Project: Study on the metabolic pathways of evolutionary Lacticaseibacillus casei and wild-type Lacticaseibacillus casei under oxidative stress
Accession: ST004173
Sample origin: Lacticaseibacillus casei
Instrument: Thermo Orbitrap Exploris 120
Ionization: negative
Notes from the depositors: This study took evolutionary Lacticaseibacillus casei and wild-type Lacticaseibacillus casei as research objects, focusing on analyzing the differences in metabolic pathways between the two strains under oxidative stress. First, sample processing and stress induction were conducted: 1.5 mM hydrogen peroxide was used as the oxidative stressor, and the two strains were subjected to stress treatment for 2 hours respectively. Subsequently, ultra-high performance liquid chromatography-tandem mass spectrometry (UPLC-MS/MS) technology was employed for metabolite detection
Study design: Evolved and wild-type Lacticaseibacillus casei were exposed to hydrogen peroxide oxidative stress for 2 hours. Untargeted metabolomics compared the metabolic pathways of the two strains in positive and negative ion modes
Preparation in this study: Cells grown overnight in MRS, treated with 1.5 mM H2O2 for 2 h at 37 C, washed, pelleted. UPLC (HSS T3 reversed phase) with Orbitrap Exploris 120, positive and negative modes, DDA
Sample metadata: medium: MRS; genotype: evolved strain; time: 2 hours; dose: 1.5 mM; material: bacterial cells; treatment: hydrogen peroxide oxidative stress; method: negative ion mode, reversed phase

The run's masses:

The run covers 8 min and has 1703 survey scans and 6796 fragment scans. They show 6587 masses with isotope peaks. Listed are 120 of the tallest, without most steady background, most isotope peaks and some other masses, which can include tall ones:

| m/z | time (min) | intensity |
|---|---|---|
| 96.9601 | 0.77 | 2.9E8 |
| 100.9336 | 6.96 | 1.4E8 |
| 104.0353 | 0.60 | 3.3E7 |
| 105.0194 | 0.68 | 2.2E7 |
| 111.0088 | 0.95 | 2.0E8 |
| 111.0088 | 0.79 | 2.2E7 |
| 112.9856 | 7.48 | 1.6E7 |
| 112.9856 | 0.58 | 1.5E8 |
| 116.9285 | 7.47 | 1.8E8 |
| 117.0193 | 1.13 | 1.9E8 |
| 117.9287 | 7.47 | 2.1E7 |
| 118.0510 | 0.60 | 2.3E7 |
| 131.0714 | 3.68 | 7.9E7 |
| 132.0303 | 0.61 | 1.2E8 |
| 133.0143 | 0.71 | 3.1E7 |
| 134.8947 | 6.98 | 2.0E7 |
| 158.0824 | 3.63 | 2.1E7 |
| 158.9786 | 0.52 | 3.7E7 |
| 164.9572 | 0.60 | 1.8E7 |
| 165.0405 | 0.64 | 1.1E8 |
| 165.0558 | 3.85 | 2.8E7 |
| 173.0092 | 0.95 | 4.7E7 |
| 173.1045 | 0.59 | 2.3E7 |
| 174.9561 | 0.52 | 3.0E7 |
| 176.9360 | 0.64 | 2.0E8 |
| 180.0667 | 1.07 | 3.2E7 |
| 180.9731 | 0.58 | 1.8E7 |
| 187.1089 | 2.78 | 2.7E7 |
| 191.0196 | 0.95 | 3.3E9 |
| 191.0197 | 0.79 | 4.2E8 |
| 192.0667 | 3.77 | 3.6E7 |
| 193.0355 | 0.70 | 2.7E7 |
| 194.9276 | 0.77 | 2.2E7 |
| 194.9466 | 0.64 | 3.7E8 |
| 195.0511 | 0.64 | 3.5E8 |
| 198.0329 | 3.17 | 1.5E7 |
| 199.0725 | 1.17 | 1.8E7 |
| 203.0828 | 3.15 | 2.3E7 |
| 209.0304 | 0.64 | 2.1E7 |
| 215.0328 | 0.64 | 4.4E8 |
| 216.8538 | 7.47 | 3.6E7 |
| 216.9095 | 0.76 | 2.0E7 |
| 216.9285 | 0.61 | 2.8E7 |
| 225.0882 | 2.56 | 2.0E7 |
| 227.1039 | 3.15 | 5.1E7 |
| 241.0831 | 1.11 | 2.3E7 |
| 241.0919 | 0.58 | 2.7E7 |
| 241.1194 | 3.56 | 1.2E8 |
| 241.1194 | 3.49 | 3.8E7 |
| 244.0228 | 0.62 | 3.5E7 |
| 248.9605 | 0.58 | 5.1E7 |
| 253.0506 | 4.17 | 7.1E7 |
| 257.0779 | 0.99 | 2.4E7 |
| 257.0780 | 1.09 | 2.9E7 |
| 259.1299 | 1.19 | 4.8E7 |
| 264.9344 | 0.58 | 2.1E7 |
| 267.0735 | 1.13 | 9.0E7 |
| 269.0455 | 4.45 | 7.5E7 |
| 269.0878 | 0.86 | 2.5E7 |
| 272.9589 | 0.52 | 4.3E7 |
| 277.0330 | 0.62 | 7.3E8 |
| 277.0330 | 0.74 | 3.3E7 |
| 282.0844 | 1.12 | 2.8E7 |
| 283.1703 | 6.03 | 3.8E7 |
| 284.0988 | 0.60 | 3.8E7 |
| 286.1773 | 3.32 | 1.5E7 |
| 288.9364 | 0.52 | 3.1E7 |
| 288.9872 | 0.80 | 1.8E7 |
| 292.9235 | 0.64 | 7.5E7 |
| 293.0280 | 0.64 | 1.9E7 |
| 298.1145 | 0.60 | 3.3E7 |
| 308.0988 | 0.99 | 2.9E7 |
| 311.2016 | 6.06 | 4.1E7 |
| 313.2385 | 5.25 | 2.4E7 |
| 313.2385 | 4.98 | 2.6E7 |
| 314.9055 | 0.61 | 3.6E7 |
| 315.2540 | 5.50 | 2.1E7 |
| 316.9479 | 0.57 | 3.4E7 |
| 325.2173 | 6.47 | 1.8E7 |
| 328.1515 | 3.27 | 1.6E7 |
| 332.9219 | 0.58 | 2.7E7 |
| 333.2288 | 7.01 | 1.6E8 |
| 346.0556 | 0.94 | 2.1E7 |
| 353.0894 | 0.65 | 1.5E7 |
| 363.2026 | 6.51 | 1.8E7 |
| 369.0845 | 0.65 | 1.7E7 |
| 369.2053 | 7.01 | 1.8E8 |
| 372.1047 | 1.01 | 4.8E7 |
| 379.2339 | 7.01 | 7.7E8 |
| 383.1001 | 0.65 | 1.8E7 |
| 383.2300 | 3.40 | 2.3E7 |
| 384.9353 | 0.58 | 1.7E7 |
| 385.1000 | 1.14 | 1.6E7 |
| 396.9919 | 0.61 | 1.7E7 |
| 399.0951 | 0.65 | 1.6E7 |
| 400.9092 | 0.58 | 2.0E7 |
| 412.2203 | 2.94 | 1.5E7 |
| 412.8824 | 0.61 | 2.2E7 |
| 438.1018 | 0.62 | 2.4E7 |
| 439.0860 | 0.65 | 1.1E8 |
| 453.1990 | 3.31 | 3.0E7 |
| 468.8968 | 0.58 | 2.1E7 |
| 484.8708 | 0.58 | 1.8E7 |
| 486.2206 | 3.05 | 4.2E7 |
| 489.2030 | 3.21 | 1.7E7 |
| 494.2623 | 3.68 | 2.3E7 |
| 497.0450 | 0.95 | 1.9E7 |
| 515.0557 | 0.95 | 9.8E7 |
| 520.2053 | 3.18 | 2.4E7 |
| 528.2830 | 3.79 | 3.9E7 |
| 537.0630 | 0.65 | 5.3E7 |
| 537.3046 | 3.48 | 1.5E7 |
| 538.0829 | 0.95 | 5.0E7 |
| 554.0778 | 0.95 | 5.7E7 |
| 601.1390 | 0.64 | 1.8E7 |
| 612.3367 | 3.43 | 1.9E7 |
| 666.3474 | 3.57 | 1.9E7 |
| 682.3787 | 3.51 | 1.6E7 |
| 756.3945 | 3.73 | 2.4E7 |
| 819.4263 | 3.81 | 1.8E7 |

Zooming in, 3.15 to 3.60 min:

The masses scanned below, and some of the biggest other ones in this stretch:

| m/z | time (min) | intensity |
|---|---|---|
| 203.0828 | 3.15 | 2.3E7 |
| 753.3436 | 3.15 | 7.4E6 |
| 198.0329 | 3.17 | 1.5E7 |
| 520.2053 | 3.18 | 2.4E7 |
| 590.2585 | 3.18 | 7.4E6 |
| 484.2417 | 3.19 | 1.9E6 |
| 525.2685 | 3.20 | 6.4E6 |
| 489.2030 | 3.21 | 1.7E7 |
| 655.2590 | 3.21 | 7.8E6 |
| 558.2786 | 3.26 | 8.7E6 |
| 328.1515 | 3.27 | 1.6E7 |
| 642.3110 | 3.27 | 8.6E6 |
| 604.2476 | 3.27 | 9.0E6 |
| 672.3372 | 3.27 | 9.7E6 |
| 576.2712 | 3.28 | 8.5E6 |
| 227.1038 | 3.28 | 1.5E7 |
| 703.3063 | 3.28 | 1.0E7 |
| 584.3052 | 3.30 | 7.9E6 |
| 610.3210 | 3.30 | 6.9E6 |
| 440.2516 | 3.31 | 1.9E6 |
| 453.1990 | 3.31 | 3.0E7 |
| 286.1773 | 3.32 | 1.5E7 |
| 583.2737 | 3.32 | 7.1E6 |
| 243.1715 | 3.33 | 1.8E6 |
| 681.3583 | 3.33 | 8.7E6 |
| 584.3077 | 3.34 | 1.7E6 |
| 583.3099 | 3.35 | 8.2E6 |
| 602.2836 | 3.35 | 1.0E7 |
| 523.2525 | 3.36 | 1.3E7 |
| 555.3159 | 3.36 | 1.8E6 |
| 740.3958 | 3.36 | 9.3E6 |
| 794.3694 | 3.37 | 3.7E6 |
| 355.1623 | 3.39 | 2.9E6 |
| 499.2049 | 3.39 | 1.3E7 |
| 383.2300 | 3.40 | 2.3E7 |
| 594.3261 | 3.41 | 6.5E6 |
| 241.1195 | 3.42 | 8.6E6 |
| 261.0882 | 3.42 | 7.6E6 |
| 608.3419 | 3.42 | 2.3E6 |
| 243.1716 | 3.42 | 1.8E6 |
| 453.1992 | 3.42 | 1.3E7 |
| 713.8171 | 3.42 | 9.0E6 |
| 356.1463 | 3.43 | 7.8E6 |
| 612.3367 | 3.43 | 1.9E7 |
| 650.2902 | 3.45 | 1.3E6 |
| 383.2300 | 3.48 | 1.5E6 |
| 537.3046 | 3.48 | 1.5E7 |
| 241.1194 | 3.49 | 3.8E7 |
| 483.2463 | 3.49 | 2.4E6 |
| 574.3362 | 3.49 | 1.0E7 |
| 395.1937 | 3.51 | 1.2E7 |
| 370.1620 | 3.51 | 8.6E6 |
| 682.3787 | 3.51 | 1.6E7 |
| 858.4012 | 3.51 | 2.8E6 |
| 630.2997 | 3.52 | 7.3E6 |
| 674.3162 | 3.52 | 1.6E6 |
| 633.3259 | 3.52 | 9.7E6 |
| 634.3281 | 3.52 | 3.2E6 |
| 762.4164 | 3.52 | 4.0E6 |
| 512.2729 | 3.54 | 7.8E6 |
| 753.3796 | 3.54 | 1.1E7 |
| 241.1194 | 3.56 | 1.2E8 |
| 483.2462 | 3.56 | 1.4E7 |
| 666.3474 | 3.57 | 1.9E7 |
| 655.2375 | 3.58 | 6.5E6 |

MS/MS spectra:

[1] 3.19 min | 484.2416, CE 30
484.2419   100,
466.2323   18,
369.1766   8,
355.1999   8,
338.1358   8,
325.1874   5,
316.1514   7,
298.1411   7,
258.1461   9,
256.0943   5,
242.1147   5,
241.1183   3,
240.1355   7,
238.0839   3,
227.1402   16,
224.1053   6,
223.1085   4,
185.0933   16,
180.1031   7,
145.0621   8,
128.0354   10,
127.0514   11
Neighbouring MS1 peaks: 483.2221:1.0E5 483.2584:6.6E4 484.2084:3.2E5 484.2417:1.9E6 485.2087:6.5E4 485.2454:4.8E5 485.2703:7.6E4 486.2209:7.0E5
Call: Likely formula C21H35N5O8 ([M-H]-, ion C21H34N5O8-).
Assigned peaks:
  127.0514 C5H7N2O2-
  128.0354 C5H6NO3-
  145.0621 C5H9N2O3-
  180.1031 C10H14NO2-
  185.0933 C8H13N2O3-
  223.1085 C11H15N2O3-
  224.1053 C12H16O4-•
  227.1402 C11H19N2O3-
  238.0839 C10H12N3O4-
  240.1355 C11H18N3O3-
  241.1183 C9H15N5O3-•
  242.1147 C10H16N3O4-
  256.0943 C10H14N3O5-
  258.1461 C11H20N3O4-
  298.1411 C13H20N3O5-
  316.1514 C13H22N3O6-
  338.1358 C15H20N3O6-
  355.1999 C18H29NO6-•
  484.2419 C21H34N5O8- precursor

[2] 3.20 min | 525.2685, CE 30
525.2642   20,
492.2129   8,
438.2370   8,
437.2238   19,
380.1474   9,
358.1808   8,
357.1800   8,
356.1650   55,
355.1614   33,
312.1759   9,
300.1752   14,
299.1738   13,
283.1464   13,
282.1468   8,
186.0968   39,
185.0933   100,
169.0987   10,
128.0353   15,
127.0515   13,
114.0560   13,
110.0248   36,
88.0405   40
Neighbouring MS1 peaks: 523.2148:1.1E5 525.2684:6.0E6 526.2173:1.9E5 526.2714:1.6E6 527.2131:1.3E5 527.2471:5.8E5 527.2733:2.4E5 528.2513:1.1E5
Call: Likely formula C23H38N6O8 ([M-H]-, ion C23H37N6O8-). This scan alone may not settle the call.
Assigned peaks:
  88.0405 C3H6NO2-
  110.0248 C5H4NO2-
  114.0560 C5H8NO2-
  127.0515 C5H7N2O2-
  128.0353 C5H6NO3-
  169.0987 C8H13N2O2-
  185.0933 C8H13N2O3-
  282.1468 C13H20N3O4-
  299.1738 C15H25NO5-•
  355.1614 C15H23N4O6-
  525.2642 C23H37N6O8- precursor

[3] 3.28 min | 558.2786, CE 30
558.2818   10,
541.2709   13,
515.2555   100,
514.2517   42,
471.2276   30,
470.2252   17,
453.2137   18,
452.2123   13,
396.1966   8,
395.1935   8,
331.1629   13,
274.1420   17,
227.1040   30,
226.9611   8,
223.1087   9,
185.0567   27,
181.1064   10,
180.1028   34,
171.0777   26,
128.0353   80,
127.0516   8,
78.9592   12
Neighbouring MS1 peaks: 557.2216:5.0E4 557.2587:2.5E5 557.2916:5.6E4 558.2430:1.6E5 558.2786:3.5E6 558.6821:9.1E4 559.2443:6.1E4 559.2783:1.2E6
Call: Likely formula C24H41N5O10 ([M-H]-, ion C24H40N5O10-). This scan alone may not settle the call.
Assigned peaks:
  127.0516 C5H7N2O2-
  128.0353 C5H6NO3-
  171.0777 C7H11N2O3-
  180.1028 C10H14NO2-
  185.0567 C7H9N2O4-
  223.1087 C11H15N2O3-
  227.1040 C10H15N2O4-
  331.1629 C13H23N4O6-
  395.1935 C18H27N4O6-
  452.2123 C17H32N4O10-•
  470.2252 C20H32N5O8- (loss of C4H8O2)
  514.2517 C22H36N5O9- (loss of C2H4O)
  558.2818 C24H40N5O10- precursor

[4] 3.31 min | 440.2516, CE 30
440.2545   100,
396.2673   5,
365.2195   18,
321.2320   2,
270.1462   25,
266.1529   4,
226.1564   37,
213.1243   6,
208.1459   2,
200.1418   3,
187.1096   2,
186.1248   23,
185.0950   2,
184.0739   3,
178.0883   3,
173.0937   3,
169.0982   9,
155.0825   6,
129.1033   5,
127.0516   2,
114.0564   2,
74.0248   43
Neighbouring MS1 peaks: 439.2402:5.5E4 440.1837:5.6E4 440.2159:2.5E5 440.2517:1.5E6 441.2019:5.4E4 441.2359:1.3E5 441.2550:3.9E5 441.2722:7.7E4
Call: Neutral losses: C2H5NO2 to 365.2195. Candidate ion formulas, none certain: C20H34N5O6- 0.56. Top candidate: [M-H]- of C20H35N5O6. Under C20H34N5O6-: assigned ions: 365.2195 C18H29N4O4-, 270.1462 C12H20N3O4-, 226.1564 C11H20N3O2-, 213.1243 C10H17N2O3-, 208.1459 C11H18N3O-, 187.1096 C8H15N2O3-, 186.1248 C8H16N3O2-, 178.0883 C10H12NO2-, 173.0937 C7H13N2O3-, 169.0982 C8H13N2O2-, 155.0825 C7H11N2O2-, 129.1033 C6H13N2O-, 127.0516 C5H7N2O2-, 114.0564 C5H8NO2-, 74.0248 C2H4NO2-. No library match.

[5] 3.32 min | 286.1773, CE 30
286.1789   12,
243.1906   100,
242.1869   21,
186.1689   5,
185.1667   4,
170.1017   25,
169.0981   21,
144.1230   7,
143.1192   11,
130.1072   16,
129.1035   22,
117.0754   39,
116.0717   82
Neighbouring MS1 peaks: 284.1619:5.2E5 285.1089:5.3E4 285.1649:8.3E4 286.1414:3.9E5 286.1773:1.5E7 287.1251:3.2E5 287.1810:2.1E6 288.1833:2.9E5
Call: Composition C13H24N3O4-; not identified further. Possibly formed in the source.

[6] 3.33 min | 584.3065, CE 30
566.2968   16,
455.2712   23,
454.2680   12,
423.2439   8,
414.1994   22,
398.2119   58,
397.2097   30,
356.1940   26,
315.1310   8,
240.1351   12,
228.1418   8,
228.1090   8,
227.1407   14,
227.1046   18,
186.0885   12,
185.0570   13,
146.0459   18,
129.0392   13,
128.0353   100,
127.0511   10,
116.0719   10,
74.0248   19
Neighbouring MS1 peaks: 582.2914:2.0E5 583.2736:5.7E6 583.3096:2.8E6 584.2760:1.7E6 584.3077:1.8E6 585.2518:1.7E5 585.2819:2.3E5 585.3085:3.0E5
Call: Likely formula C25H43N7O9 ([M-H]-, ion C25H42N7O9-). This scan alone may not settle the call.
Assigned peaks:
  74.0248 C2H4NO2-
  116.0719 C5H10NO2-
  127.0511 C5H7N2O2-
  128.0353 C5H6NO3-
  146.0459 C5H8NO4-
  185.0570 C7H9N2O4-
  186.0885 C7H12N3O3-
  227.1407 C11H19N2O3-
  240.1351 C11H18N3O3-
  315.1310 C12H19N4O6-
  356.1940 C15H26N5O5-
  397.2097 C18H29N4O6-
  414.1994 C17H28N5O7-
  454.2680 C21H36N5O6-

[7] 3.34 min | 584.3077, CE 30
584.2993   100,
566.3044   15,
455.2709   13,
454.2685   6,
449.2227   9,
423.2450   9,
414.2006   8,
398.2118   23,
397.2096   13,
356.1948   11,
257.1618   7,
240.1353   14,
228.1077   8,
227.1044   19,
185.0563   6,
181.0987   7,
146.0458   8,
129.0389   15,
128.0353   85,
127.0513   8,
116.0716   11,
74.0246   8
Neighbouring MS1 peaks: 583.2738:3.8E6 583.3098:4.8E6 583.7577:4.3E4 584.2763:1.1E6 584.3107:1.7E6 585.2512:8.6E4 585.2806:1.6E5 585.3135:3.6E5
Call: Low-mass fragments fit 146.0458 C5H8NO4-, 128.0353 C5H6NO3-, 127.0513 C5H7N2O2-, 116.0716 C5H10NO2-, 74.0246 C2H4NO2-. No confident formula. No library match.

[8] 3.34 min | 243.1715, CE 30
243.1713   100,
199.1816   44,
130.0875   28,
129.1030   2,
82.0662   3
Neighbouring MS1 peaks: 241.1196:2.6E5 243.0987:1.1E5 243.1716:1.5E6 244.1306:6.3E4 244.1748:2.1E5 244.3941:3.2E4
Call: Likely formula C12H24N2O3 ([M-H]-, ion C12H23N2O3-). Likely class: Carboxylic acids and derivatives.
Assigned peaks:
  82.0662 C5H8N-
  129.1030 C6H13N2O-
  130.0875 C6H12NO2-
  199.1816 C11H23N2O- (loss of CO2)
  243.1713 C12H23N2O3- precursor

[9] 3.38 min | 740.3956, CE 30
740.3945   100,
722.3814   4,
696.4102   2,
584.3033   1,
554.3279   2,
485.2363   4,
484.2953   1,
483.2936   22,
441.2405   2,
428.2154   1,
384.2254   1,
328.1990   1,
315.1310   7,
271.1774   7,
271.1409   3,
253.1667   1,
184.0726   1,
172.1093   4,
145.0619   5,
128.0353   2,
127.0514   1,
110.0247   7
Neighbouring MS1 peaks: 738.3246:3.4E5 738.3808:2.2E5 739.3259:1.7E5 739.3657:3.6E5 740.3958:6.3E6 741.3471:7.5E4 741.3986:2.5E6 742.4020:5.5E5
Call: Low-mass fragments fit 172.1093 C7H14N3O2-, 145.0619 C5H9N2O3-, 128.0353 C5H6NO3-, 127.0514 C5H7N2O2-, 110.0247 C5H4NO2-. Candidate ion formulas, none certain: C32H54N9O11- 0.36. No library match.

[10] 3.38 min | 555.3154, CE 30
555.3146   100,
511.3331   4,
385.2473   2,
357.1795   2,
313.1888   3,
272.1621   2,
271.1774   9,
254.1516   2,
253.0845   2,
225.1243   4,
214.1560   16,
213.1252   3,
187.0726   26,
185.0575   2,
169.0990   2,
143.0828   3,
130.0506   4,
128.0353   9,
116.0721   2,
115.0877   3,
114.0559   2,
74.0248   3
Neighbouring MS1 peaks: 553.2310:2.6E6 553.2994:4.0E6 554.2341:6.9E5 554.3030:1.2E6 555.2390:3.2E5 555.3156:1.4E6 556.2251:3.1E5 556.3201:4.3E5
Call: Low-mass fragments fit 143.0828 C6H11N2O2-, 130.0506 C5H8NO3-, 128.0353 C5H6NO3-, 116.0721 C5H10NO2-, 115.0877 C5H11N2O-, 114.0559 C5H8NO2-, 74.0248 C2H4NO2-. No confident formula. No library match.

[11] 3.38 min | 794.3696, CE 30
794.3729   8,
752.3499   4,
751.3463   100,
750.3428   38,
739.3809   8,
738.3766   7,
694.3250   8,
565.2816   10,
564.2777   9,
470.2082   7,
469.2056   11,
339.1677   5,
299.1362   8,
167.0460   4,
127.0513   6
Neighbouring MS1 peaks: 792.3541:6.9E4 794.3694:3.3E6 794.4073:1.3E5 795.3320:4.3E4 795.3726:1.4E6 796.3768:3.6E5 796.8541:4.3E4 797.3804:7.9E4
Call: Ion formula probably C34H52N9O13-. This scan alone may not settle the call.

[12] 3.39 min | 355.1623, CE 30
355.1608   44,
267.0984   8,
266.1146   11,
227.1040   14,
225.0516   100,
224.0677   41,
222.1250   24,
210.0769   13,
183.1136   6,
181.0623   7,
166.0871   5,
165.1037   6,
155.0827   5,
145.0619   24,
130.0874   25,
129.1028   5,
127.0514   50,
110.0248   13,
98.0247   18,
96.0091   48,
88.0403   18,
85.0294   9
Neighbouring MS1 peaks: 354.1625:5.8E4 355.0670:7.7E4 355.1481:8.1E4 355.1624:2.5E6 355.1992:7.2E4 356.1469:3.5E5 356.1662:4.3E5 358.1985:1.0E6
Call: Composition C15H23N4O6-; not identified further. This scan alone may not settle the call.
Assigned peaks:
  85.0294 C4H5O2-
  88.0403 C3H6NO2-
  96.0091 C4H2NO2-
  98.0247 C4H4NO2-
  110.0248 C5H4NO2-
  127.0514 C5H7N2O2-
  129.1028 C6H13N2O-
  130.0874 C6H12NO2-
  145.0619 C5H9N2O3-
  155.0827 C7H11N2O2-
  165.1037 C9H13N2O-
  166.0871 C9H12NO2-
  181.0623 C8H9N2O3-
  183.1136 C9H15N2O2-
  210.0769 C10H12NO4-
  222.1250 C11H16N3O2-
  224.0677 C9H10N3O4-
  225.0516 C9H9N2O5-
  227.1040 C10H15N2O4-
  266.1146 C12H16N3O4- (loss of C3H7NO2)
  267.0984 C12H15N2O5- (loss of C3H8N2O)
  355.1608 C15H23N4O6- precursor

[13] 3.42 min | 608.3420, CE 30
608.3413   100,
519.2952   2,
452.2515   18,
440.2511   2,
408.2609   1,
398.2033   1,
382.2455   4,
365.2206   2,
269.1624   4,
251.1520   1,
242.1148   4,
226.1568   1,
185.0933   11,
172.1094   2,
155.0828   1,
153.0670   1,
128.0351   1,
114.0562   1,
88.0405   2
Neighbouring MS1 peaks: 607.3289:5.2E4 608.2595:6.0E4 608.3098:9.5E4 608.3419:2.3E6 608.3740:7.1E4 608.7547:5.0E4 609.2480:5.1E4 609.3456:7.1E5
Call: Likely formula C28H47N7O8 ([M-H]-, ion C28H46N7O8-). Likely class: Polypeptides.
Assigned peaks:
  88.0405 C3H6NO2-
  114.0562 C5H8NO2-
  128.0351 C5H6NO3-
  153.0670 C7H9N2O2-
  155.0828 C7H11N2O2-
  172.1094 C7H14N3O2-
  185.0933 C8H13N2O3-
  226.1568 C11H20N3O2-
  242.1148 C10H16N3O4-
  251.1520 C12H19N4O2-
  269.1624 C12H21N4O3-
  440.2511 C20H34N5O6-
  452.2515 C21H34N5O6-
  608.3413 C28H46N7O8- precursor

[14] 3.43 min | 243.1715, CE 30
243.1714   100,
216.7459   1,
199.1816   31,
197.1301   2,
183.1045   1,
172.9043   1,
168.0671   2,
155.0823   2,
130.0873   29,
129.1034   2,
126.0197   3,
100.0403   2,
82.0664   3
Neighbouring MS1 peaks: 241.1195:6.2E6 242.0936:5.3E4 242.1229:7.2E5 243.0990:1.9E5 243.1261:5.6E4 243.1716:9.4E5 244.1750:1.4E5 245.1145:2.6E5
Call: Likely formula C12H24N2O3 ([M-H]-, ion C12H23N2O3-). Likely class: Carboxylic acids and derivatives.
Assigned peaks:
  82.0664 C5H8N-
  100.0403 C4H6NO2-
  126.0197 C5H4NO3-
  129.1034 C6H13N2O-
  130.0873 C6H12NO2-
  155.0823 C7H11N2O2- (loss of C5H12O)
  197.1301 C10H17N2O2- (loss of C2H6O)
  199.1816 C11H23N2O- (loss of CO2)
  243.1714 C12H23N2O3- precursor

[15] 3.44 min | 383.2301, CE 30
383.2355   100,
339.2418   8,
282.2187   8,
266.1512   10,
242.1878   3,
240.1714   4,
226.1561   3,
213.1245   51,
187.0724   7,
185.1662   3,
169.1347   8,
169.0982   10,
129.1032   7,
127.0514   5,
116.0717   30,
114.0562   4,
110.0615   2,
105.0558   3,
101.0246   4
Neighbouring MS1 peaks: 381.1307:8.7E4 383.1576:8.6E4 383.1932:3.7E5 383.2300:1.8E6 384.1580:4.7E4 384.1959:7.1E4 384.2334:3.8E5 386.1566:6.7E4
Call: Candidate ion formulas, none certain: C18H31N4O5- 0.80. Top candidate: [M-H]- of C18H32N4O5. Under C18H31N4O5-: fragments: 282.2187 C15H28N3O2-, 266.1512 C13H20N3O3-, 242.1878 C12H24N3O2-, 240.1714 C12H22N3O2-, 226.1561 C11H20N3O2-, 213.1245 C10H17N2O3-, 187.0724 C7H11N2O4-, 185.1662 C10H21N2O-, 169.1347 C9H17N2O-, 169.0982 C8H13N2O2-, 129.1032 C6H13N2O-, 127.0514 C5H7N2O2-, 116.0717 C5H10NO2-, 114.0562 C5H8NO2-, 110.0615 C6H8NO-, 105.0558 C4H9O3-, 101.0246 C4H5O3-. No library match.

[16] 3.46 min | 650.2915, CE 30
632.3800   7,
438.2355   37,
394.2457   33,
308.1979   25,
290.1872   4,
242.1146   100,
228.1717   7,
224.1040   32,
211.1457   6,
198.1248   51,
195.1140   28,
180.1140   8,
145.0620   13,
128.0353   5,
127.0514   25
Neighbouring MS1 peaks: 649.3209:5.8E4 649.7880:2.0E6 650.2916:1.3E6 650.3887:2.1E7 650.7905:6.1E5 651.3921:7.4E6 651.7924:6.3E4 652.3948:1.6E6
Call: Low-mass fragments fit 145.0620 C5H9N2O3-, 128.0353 C5H6NO3-, 127.0514 C5H7N2O2-. Candidate ion formulas, none certain: C35H44N3O7S- 0.08. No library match. The spectrum may be mixed.

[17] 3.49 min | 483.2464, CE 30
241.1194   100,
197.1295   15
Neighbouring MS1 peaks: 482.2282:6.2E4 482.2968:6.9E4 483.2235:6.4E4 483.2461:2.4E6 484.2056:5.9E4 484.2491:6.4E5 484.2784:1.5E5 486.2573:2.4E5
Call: Ion formula probably C22H35N4O8-.
Assigned peaks:
  197.1295 C10H17N2O2-
  241.1194 C11H17N2O4-

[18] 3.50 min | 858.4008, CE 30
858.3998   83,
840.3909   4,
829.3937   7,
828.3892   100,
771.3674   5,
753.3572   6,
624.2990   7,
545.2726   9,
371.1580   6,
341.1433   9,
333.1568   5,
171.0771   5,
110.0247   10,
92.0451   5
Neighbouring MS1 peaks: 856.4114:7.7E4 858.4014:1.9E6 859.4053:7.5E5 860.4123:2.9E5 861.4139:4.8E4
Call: Likely formula C39H57N9O13 ([M-H]-, ion C39H56N9O13-).
Assigned peaks:
  110.0247 C5H4NO2-
  171.0771 C7H11N2O3-
  333.1568 C16H21N4O4-
  341.1433 C9H21N6O8-
  624.2990 C27H42N7O10-
  753.3572 C36H49N8O10-
  771.3674 C36H51N8O11- (loss of C3H5NO2)
  828.3892 C38H54N9O12- (loss of CH2O)
  840.3909 C39H54N9O12- (loss of H2O)
  858.3998 C39H56N9O13- precursor

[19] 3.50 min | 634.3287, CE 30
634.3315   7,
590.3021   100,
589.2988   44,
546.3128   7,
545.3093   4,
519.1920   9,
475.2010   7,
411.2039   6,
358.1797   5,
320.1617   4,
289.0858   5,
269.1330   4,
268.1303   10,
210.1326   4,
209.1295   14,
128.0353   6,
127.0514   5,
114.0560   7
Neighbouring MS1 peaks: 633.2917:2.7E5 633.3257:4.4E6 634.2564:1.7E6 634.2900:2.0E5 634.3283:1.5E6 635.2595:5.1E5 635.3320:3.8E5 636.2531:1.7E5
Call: Composition C30H45N6O9-; not identified further. The selected precursor is its M+1 isotope peak. The spectrum may be mixed.

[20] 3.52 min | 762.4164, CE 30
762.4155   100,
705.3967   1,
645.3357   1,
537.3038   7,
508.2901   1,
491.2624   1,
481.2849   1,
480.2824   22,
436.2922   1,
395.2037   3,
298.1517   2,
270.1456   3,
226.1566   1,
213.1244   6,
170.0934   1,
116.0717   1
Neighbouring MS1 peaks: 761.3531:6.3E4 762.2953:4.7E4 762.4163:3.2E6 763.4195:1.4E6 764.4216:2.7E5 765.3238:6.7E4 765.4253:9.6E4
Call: Likely formula C35H57N9O10 ([M-H]-, ion C35H56N9O10-).
Assigned peaks:
  116.0717 C5H10NO2-
  170.0934 C7H12N3O2-
  213.1244 C10H17N2O3-
  226.1566 C11H20N3O2-
  270.1456 C12H20N3O4-
  537.3038 C25H41N6O7-
  645.3357 C30H45N8O8-
  762.4155 C35H56N9O10- precursor
Chance of each structure for C35H57N9O10 [M-H]-:
  CCC(C)C(NC(=O)C1CCCN1C(=O)CNC(=O)C(C)NC(=O)C1CCCN1C(=O)CN)C(=O)NCC(=O)N1CCCC1C(=O)NC(C(=O)O)C(C)C: 0.41
  CC(C)CC(NC(=O)C1CCCN1C(=O)CNC(=O)C(C)NC(=O)C1CCCN1C(=O)CN)C(=O)NCC(=O)N1CCCC1C(=O)NC(C(=O)O)C(C)C (in silico): 0.09
  not listed: 0.50

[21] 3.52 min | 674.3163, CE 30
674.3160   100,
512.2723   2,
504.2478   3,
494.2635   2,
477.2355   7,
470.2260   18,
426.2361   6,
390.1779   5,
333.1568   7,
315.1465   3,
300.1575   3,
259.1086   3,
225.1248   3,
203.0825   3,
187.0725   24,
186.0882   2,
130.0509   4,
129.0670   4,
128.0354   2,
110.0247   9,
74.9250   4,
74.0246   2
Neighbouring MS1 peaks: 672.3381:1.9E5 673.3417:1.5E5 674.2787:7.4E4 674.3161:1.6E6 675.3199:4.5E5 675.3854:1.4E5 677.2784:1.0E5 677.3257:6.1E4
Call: Likely formula C31H45N7O10 ([M-H]-, ion C31H44N7O10-).
Assigned peaks:
  74.0246 C2H4NO2-
  110.0247 C5H4NO2-
  128.0354 C5H6NO3-
  129.0670 C5H9N2O2-
  130.0509 C5H8NO3-
  186.0882 C7H12N3O3-
  187.0725 C7H11N2O4-
  203.0825 C11H11N2O2-
  225.1248 C11H17N2O3-
  259.1086 C14H15N2O3-
  315.1465 C16H19N4O3-
  333.1568 C16H21N4O4-
  426.2361 C19H32N5O6-
  470.2260 C20H32N5O8-
  477.2355 C23H33N4O7-
  512.2723 C23H38N5O8-
  674.3160 C31H44N7O10- precursor

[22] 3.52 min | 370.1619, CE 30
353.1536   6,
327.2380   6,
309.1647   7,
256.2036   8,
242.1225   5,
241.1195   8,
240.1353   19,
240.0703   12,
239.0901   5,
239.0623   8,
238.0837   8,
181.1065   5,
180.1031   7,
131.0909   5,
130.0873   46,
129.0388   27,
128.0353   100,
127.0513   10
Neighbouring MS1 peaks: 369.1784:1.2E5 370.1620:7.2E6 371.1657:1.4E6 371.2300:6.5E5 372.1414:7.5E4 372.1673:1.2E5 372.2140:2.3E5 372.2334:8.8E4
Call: Likely formula C16H25N3O7 ([M-H]-, ion C16H24N3O7-).
Assigned peaks:
  127.0513 C5H7N2O2-
  128.0353 C5H6NO3-
  130.0873 C6H12NO2-
  180.1031 C10H14NO2-
  238.0837 C10H12N3O4-
  240.1353 C11H18N3O3-
  241.1195 C11H17N2O4-

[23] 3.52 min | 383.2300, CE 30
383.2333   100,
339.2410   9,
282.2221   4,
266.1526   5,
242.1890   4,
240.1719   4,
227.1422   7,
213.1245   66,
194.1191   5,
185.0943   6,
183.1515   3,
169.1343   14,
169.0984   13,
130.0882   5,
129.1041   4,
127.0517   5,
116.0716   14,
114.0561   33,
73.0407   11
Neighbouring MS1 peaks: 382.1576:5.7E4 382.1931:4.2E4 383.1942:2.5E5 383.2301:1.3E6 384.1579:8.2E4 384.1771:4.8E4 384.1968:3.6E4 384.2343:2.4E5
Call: Neutral losses: CO2 to 339.2410. Candidate ion formulas, none certain: C18H31N4O5- 0.65. Top candidate: [M-H]- of C18H32N4O5. Under C18H31N4O5-: fragments: 339.2410 C17H31N4O3-, 240.1719 C12H22N3O2-, 213.1245 C10H17N2O3-, 194.1191 C11H16NO2-, 169.1343 C9H17N2O-, 169.0984 C8H13N2O2-, 130.0882 C6H12NO2-, 129.1041 C6H13N2O-, 127.0517 C5H7N2O2-, 116.0716 C5H10NO2-, 114.0561 C5H8NO2-, 73.0407 C2H5N2O-. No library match.

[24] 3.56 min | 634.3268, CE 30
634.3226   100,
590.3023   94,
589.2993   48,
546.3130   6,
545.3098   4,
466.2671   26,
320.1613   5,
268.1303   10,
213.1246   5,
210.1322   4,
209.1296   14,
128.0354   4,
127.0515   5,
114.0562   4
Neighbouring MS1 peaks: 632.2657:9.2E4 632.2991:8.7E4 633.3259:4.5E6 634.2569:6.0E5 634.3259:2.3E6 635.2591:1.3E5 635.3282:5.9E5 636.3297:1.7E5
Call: Composition C34H44N5O7-; not identified further. This scan alone may not settle the call.

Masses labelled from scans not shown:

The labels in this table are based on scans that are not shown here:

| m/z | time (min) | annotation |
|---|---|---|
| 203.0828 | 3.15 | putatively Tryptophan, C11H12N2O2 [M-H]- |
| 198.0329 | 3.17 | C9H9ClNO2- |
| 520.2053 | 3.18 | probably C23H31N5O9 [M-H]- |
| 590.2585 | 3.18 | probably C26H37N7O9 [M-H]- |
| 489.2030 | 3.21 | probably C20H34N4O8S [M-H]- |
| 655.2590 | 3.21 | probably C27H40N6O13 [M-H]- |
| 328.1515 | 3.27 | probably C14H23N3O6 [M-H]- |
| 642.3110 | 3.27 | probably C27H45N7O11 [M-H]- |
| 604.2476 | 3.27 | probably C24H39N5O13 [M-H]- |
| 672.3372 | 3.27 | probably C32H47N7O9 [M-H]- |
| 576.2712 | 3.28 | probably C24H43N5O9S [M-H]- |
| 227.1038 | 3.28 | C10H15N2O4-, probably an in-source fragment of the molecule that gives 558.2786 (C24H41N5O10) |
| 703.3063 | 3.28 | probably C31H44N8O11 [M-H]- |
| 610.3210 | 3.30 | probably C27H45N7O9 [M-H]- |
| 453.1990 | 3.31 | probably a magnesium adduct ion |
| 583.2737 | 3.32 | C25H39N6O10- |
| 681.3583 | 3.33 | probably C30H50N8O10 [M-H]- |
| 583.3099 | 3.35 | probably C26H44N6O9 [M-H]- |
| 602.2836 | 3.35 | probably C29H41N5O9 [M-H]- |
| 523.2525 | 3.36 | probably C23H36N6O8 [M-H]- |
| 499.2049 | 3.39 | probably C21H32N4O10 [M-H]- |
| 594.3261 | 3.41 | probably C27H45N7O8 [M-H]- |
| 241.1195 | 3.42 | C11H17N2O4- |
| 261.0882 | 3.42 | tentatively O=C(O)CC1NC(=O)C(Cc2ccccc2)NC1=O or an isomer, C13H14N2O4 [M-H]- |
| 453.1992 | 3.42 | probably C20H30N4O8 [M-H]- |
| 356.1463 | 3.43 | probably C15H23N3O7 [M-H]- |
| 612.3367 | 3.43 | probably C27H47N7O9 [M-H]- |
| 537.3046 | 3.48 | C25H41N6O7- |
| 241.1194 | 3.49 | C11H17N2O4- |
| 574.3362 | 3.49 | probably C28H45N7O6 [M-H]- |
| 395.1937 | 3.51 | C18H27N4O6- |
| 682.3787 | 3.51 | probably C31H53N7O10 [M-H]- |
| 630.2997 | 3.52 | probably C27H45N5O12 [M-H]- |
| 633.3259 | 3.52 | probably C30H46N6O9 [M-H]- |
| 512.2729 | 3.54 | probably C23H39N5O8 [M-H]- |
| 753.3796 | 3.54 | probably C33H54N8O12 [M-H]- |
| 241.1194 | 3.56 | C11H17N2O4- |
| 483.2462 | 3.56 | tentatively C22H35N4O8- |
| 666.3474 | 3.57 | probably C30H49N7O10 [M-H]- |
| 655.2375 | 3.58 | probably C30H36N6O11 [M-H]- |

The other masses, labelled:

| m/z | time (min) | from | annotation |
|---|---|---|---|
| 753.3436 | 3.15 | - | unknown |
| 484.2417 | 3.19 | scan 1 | probably C21H35N5O8 [M-H]- |
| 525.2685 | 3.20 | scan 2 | probably C23H38N6O8 [M-H]- |
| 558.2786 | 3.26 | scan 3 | probably C24H41N5O10 [M-H]- |
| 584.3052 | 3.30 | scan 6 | probably C25H43N7O9 [M-H]- |
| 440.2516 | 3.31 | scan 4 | unknown |
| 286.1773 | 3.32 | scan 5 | probably C13H24N3O4- |
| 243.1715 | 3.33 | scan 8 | probably C12H24N2O3 [M-H]- |
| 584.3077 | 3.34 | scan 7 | unknown |
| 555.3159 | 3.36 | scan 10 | unknown |
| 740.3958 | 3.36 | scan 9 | unknown |
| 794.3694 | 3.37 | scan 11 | tentatively C34H52N9O13- |
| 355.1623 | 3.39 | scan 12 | probably C15H23N4O6- |
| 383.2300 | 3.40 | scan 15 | unknown |
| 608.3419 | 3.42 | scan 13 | probably C28H47N7O8 [M-H]- |
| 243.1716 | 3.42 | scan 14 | probably C12H24N2O3 [M-H]- |
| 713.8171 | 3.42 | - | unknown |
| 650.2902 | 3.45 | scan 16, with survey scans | probably an isotope peak of 649.7877 |
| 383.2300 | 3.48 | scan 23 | unknown |
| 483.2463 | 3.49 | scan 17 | tentatively C22H35N4O8- |
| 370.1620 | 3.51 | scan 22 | probably C16H25N3O7 [M-H]- |
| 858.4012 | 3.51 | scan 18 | probably C39H57N9O13 [M-H]- |
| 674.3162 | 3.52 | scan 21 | probably C31H45N7O10 [M-H]- |
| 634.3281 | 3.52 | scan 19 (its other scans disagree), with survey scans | probably an isotope peak of 633.3259 |
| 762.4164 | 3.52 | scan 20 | probably C35H57N9O10 [M-H]- |

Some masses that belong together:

- At 3.26 min, 2 masses probably come from one molecule, C24H41N5O10: 558.2786 [M-H]- and 227.1038 fragment.